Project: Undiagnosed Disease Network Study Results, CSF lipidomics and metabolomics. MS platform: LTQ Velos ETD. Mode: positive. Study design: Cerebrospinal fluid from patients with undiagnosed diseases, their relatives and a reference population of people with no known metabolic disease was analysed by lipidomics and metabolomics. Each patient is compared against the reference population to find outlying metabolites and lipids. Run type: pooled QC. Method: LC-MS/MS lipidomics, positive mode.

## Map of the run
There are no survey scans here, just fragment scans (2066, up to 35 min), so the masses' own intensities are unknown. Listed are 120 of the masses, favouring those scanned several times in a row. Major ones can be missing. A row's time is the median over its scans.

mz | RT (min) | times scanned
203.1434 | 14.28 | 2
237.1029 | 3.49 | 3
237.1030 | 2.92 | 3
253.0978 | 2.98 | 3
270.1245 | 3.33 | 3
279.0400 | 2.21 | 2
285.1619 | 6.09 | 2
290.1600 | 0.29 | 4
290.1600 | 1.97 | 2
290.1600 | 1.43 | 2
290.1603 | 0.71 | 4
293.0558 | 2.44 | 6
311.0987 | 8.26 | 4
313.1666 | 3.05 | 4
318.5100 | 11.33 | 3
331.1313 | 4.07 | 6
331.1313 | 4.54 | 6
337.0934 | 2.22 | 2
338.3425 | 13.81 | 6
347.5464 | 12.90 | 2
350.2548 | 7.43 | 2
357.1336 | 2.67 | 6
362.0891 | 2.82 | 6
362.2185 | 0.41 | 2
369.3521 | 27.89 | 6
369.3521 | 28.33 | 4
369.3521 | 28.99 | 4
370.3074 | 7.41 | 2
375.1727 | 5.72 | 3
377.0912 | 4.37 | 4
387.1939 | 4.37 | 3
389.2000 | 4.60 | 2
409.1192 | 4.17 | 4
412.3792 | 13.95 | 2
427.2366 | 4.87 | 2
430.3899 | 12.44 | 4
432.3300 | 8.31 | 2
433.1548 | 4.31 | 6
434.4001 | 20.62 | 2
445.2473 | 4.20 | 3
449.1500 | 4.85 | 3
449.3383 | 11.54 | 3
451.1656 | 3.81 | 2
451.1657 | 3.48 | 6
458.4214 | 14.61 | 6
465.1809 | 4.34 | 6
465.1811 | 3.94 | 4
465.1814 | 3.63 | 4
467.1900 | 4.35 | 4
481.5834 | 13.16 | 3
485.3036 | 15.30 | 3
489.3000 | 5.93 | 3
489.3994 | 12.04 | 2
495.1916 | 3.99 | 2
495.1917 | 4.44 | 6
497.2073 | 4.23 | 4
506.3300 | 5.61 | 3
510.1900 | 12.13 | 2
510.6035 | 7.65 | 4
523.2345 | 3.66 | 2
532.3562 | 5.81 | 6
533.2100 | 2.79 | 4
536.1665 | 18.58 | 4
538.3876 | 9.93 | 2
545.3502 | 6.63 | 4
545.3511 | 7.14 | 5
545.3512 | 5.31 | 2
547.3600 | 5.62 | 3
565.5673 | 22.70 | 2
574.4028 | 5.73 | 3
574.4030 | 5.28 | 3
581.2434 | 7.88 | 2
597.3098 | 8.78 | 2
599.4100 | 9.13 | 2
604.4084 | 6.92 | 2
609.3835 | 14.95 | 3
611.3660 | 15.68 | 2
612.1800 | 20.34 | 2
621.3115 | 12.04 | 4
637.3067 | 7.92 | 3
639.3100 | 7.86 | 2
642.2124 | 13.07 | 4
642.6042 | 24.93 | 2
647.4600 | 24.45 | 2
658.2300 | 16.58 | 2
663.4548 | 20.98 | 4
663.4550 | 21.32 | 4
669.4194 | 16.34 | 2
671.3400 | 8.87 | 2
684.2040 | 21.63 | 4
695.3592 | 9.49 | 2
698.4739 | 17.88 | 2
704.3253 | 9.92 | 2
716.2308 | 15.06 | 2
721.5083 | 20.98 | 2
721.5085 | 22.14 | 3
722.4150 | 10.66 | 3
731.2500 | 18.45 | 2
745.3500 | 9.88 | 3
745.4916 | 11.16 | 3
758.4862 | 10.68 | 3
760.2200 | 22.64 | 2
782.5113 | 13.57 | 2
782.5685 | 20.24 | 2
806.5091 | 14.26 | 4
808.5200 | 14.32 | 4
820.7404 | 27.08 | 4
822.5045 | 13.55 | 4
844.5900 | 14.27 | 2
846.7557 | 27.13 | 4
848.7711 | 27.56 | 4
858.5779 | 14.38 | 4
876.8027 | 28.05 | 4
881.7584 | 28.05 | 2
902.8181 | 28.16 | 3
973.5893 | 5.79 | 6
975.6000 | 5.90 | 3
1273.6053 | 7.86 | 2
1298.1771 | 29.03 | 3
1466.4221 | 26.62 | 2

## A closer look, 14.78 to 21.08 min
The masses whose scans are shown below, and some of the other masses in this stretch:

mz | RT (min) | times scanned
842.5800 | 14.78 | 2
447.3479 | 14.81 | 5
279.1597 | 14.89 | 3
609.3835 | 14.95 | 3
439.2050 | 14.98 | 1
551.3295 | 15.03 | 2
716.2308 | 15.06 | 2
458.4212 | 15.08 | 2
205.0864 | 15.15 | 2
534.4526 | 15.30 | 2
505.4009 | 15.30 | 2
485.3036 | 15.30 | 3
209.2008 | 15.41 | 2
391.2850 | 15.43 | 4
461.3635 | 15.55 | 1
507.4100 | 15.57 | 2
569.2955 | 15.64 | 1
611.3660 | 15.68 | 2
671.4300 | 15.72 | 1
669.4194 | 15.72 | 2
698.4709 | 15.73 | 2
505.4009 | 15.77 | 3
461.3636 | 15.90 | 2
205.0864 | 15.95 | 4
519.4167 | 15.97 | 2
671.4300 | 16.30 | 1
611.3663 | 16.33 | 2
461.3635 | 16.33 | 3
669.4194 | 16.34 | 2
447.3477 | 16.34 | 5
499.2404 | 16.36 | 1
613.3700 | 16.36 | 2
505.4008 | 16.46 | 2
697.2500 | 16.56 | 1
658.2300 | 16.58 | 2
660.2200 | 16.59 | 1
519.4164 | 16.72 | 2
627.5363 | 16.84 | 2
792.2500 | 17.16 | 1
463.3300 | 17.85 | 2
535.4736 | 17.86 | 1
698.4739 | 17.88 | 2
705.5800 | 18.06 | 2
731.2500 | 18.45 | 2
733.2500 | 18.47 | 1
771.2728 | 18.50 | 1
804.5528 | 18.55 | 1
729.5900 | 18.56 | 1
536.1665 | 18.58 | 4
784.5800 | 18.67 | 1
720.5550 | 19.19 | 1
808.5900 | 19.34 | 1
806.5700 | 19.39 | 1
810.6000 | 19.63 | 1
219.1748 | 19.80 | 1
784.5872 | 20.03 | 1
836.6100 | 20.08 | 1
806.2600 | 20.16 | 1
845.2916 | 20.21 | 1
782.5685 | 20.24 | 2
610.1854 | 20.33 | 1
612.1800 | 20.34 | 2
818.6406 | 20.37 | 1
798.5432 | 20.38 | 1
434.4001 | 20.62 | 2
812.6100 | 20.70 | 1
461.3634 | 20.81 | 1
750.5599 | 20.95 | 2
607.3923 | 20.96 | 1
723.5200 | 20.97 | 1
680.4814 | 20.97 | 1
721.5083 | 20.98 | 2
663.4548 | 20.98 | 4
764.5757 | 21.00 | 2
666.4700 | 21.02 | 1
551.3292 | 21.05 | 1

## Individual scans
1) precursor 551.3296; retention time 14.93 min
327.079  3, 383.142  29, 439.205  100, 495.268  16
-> Fragment formulas: 495.268 C30H40O4P+, 439.205 C26H32O4P+, 383.142 C22H24O4P+. Tentatively bis(2,4-ditert-butylphenyl) phenyl phosphate, CC(C)(C)c1ccc(OP(=O)(Oc2ccccc2)Oc2ccc(C(C)(C)C)cc2C(C)(C)C)c(C(C)(C)C)c1 (C34H47O4P, [M+H]+). Estimated probability 0.55.
Ranked candidates for C34H47O4P [M+H]+: bis(2,4-ditert-butylphenyl) phenyl phosphate, CC(C)(C)c1ccc(OP(=O)(Oc2ccccc2)Oc2ccc(C(C)(C)C)cc2C(C)(C)C)c(C(C)(C)C)c1, p=55%; something else, p=45%

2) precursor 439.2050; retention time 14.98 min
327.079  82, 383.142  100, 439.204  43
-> Likely formula C26H31O4P ([M+H]+, ion C26H32O4P+). Estimated probability 0.78.

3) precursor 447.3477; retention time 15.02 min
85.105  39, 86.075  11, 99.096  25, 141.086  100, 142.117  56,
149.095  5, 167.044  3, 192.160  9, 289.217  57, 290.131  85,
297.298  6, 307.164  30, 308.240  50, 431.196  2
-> Best ion formula, uncertain: C28H47O4+. A better scan would help confirm this. Some main peaks are unassigned, so the spectrum may be mixed.

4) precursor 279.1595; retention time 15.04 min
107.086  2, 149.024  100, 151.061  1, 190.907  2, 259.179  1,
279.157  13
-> Likely formula C16H22O4 ([M+H]+, ion C16H23O4+). Estimated probability 0.77. Class: Benzene and substituted derivatives.
Ranked candidates for C16H22O4 [M+H]+: Dibutyl phthalate, CCCCOC(=O)c1ccccc1C(=O)OCCCC, p=27%; Octyl hydrogen phthalate, CCCCCCCCOC(=O)c1ccccc1C(=O)O, p=5%; Diisobutyl phthalate, CC(C)COC(=O)c1ccccc1C(=O)OCC(C)C, p=5%; something else, p=63%

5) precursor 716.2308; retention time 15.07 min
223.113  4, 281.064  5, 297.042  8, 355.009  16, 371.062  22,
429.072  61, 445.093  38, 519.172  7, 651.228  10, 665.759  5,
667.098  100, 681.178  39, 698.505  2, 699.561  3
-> Reads as siloxane background ion. A better scan would help confirm this. Estimated probability 0.93.

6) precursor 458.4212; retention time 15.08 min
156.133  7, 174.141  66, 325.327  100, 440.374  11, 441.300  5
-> The ion is C27H56NO4+. A better scan would help confirm this.

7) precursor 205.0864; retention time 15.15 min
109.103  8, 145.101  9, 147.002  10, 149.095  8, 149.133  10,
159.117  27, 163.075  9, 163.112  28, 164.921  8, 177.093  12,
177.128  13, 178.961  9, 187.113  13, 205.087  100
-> Best ion formula, uncertain: C12H13O3+. A better scan would help confirm this.

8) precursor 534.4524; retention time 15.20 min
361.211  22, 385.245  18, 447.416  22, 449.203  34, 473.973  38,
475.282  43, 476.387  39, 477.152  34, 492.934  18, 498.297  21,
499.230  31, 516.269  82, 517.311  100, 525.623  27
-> Best ion formula, uncertain: C33H60NO4+. A better scan would help confirm this. Some main peaks are unassigned, so the spectrum may be mixed.

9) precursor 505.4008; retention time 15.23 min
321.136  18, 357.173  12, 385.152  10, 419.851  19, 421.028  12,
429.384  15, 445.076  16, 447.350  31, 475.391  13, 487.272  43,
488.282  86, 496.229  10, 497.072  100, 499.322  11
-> Best ion formula, uncertain: C30H53N2O4+. A better scan would help confirm this. Some main peaks are unassigned, so the spectrum may be mixed.

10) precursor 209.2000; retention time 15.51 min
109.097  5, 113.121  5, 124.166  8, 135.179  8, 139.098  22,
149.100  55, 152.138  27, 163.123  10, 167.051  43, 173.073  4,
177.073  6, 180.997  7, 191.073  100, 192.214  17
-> Not annotated.

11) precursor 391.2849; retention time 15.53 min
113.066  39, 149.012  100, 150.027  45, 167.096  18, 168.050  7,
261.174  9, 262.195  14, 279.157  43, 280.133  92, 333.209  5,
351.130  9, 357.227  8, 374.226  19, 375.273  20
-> Best ion formula, uncertain: C24H39O4+. A better scan would help confirm this. Some main peaks are unassigned, so the spectrum may be mixed.

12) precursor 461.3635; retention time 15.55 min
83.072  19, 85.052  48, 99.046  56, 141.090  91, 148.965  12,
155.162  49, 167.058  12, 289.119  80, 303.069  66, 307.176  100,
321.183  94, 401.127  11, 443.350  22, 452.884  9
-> The ion is C29H49O4+. A better scan would help confirm this. Some main peaks are unassigned, so the spectrum may be mixed.

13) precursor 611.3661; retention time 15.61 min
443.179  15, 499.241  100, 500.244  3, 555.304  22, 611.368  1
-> Fragments: 555.304 C36H44O3P+, 499.241 C32H36O3P+. Best ion formula, uncertain: C40H52O3P+. Estimated probability 0.66. Class: Benzene and substituted derivatives.
Ranked candidates for C40H51O3P [M+H]+: CC(C)(C)c1ccc(OP(Oc2ccc(-c3ccccc3)cc2)Oc2ccc(C(C)(C)C)cc2C(C)(C)C)c(C(C)(C)C)c1 (in silico), p=10%; something else, p=90%

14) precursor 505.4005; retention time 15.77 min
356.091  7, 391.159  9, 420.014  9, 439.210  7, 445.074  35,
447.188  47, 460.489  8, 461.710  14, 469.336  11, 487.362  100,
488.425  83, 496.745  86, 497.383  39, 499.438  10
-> Best ion formula, uncertain: C30H53N2O4+. A better scan would help confirm this. Some main peaks are unassigned, so the spectrum may be mixed.

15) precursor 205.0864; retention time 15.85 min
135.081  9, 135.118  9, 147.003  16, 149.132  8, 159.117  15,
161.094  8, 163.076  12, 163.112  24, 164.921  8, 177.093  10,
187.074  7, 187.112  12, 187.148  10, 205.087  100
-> Best ion formula, uncertain: C12H13O3+. A better scan would help confirm this.

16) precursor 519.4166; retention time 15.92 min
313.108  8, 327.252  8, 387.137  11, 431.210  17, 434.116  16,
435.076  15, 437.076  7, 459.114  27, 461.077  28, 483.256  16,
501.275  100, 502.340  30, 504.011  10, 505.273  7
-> Best ion formula, uncertain: C31H55N2O4+. A better scan would help confirm this.

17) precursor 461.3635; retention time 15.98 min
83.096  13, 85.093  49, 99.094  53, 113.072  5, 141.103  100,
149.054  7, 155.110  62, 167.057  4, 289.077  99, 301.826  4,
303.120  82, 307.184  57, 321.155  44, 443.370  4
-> The ion is C29H49O4+. A better scan would help confirm this. Some main peaks are unassigned, so the spectrum may be mixed.

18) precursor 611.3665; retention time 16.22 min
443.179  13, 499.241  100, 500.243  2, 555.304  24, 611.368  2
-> Assigned ions: 555.304 C36H44O3P+, 499.241 C32H36O3P+, 443.179 C28H28O3P+. Best ion formula, uncertain: C40H52O3P+. Estimated probability 0.66. Class: Benzene and substituted derivatives.
Ranked candidates for C40H51O3P [M+H]+: CC(C)(C)c1ccc(OP(Oc2ccc(-c3ccccc3)cc2)Oc2ccc(C(C)(C)C)cc2C(C)(C)C)c(C(C)(C)C)c1 (in silico), p=10%; something else, p=90%

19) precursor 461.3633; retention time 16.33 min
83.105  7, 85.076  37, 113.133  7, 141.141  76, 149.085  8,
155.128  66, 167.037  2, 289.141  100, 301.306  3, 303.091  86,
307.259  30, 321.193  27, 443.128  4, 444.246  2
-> The ion is C29H49O4+. A better scan would help confirm this. Some main peaks are unassigned, so the spectrum may be mixed.

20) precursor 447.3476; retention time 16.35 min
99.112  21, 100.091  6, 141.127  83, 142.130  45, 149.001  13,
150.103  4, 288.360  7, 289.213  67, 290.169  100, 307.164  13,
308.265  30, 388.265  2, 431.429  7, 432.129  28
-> Best ion formula, uncertain: C28H47O4+. Some main peaks are unassigned, so the spectrum may be mixed.

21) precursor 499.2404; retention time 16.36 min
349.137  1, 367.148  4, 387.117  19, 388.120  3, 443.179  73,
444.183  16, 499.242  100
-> Peaks explained: 443.179 C28H28O3P+, 387.117 C24H20O3P+, 367.148 C22H24O3P+. Best ion formula, uncertain: C32H36O3P+. Estimated probability 0.73.

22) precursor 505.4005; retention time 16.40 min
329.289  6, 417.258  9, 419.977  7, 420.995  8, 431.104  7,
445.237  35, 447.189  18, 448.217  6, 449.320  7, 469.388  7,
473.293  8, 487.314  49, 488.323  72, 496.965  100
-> Best ion formula, uncertain: C30H53N2O4+. A better scan would help confirm this. Some main peaks are unassigned, so the spectrum may be mixed.

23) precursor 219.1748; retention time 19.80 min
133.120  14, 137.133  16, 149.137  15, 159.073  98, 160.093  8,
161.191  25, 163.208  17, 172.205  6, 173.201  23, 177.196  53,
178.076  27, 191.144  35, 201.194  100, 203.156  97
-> Mass differences fit C2H4 to 191.144. Fragments with one fitting formula: 137.133 C10H17+.

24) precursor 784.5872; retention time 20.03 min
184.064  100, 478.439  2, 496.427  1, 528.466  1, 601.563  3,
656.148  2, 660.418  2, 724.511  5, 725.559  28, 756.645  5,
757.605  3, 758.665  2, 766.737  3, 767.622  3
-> Best ion formula, uncertain: C44H83NO8P+. Estimated probability 0.82. Class: Glycerophospholipids. A better scan would help confirm this.

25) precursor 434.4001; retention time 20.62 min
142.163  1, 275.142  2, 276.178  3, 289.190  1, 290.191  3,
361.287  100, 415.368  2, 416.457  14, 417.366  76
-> Best ion formula, uncertain: C28H52NO2+. A better scan would help confirm this. Some main peaks are unassigned, so the spectrum may be mixed.

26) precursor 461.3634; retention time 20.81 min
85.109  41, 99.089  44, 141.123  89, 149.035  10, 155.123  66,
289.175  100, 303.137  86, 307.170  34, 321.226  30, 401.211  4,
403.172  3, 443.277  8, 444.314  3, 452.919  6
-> The ion is C29H49O4+. A better scan would help confirm this. Some main peaks are unassigned, so the spectrum may be mixed.

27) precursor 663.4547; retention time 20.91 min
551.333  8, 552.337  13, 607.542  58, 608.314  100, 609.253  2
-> The ion is C42H64O4P+. A better scan would help confirm this. Some main peaks are unassigned, so the spectrum may be mixed.

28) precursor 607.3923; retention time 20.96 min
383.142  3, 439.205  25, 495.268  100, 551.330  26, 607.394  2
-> Likely formula C38H55O4P ([M+H]+, ion C38H56O4P+). Estimated probability 0.88. Class: Organic phosphoric acids and derivatives.
Ranked candidates for C38H55O4P [M+H]+: CC(C)(C)c1ccc(OP(=O)(Oc2ccc(C(C)(C)C)cc2C(C)(C)C)Oc2ccc(C(C)(C)C)cc2C(C)(C)C)cc1 (in silico), p=16%; (2-tert-butylphenyl) bis(2,4-ditert-butylphenyl) phosphate, CC(C)(C)c1ccc(OP(=O)(Oc2ccccc2C(C)(C)C)Oc2ccc(C(C)(C)C)cc2C(C)(C)C)c(C(C)(C)C)c1, p=4%; something else, p=80%

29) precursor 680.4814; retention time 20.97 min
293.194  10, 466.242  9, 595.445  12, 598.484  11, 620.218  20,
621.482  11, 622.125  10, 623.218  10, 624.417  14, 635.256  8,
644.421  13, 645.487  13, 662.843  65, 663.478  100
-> Best ion formula, uncertain: C42H67NO4P+. Another ion of the same compound would help confirm this.

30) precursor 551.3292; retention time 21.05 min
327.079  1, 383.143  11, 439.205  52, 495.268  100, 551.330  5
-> Likely formula C34H47O4P ([M+H]+, ion C34H48O4P+). Estimated probability 0.75.
Ranked candidates for C34H47O4P [M+H]+: bis(2,4-ditert-butylphenyl) phenyl phosphate, CC(C)(C)c1ccc(OP(=O)(Oc2ccccc2)Oc2ccc(C(C)(C)C)cc2C(C)(C)C)c(C(C)(C)C)c1, p=28%; CC(C)(C)c1ccc(OP(=O)(Oc2ccc(C(C)(C)C)cc2)Oc2ccc(C(C)(C)C)cc2C(C)(C)C)cc1 (in silico), p=3%; something else, p=69%

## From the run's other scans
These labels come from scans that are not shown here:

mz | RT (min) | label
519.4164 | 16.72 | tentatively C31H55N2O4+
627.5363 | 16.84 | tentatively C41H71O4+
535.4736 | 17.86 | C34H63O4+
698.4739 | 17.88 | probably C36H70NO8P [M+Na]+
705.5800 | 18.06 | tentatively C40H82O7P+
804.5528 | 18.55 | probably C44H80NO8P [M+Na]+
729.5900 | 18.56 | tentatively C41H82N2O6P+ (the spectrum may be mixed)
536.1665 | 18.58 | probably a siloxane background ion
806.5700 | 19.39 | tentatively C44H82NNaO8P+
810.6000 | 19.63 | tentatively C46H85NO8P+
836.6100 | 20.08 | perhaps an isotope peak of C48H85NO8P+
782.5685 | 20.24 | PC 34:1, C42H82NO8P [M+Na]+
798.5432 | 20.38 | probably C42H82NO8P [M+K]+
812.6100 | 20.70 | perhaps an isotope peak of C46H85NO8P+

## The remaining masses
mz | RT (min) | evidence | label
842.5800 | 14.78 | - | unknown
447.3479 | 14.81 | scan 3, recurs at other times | tentatively C28H47O4+ (the spectrum may be mixed) (perhaps background, or a peak's tail)
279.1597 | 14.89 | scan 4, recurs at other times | probably C16H22O4 [M+H]+ (perhaps background, or a peak's tail)
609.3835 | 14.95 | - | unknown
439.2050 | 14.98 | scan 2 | probably C26H31O4P [M+H]+
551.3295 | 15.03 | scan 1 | tentatively bis(2,4-ditert-butylphenyl) phenyl phosphate, C34H47O4P [M+H]+, usually a lab contaminant
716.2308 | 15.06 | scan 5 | probably a siloxane background ion
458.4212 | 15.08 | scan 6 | probably C27H56NO4+
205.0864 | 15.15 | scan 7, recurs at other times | tentatively C12H13O3+ (perhaps background, or a peak's tail)
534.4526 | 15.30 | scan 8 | tentatively C33H60NO4+ (the spectrum may be mixed)
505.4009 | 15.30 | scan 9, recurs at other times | tentatively C30H53N2O4+ (the spectrum may be mixed) (perhaps background, or a peak's tail)
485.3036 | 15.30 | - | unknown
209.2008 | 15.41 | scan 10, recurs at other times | unknown (perhaps background, or a peak's tail)
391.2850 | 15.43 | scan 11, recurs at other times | tentatively C24H39O4+ (the spectrum may be mixed) (perhaps background, or a peak's tail)
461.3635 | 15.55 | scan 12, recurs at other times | probably C29H49O4+ (the spectrum may be mixed) (perhaps background, or a peak's tail)
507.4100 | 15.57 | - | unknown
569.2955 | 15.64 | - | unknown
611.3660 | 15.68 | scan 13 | tentatively C40H52O3P+
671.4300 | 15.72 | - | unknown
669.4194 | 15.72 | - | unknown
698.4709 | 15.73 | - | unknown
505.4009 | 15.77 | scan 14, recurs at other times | tentatively C30H53N2O4+ (the spectrum may be mixed) (perhaps background, or a peak's tail)
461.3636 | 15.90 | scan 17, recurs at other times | probably C29H49O4+ (the spectrum may be mixed) (perhaps background, or a peak's tail)
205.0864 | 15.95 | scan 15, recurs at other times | tentatively C12H13O3+ (perhaps background, or a peak's tail)
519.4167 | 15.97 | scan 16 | tentatively C31H55N2O4+
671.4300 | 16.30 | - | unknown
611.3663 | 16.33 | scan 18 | tentatively C40H52O3P+
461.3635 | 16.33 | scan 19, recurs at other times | probably C29H49O4+ (the spectrum may be mixed) (perhaps background, or a peak's tail)
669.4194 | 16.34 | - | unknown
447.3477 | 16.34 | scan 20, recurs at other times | tentatively C28H47O4+ (the spectrum may be mixed) (perhaps background, or a peak's tail)
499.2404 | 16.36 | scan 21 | tentatively C32H36O3P+
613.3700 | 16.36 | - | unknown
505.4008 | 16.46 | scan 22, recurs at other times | tentatively C30H53N2O4+ (the spectrum may be mixed) (perhaps background, or a peak's tail)
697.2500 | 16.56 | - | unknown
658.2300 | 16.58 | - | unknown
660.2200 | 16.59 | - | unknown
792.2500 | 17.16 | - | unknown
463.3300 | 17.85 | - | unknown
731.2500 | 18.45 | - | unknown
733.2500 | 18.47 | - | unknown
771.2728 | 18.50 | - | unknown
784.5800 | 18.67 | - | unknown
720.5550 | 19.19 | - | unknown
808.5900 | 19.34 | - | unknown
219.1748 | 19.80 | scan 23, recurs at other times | unknown (perhaps background, or a peak's tail)
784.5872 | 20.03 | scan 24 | tentatively C44H83NO8P+
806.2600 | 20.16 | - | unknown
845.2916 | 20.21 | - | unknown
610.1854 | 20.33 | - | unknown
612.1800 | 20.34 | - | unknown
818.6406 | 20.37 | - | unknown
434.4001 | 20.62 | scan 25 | tentatively C28H52NO2+ (the spectrum may be mixed)
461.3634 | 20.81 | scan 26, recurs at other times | probably C29H49O4+ (the spectrum may be mixed) (perhaps background, or a peak's tail)
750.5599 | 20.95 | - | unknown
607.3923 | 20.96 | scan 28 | probably C38H55O4P [M+H]+
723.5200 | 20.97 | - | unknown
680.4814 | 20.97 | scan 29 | tentatively C42H67NO4P+
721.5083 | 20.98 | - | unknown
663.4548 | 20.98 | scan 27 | probably C42H64O4P+ (the spectrum may be mixed)
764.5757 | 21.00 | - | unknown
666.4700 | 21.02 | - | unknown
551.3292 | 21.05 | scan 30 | probably C34H47O4P [M+H]+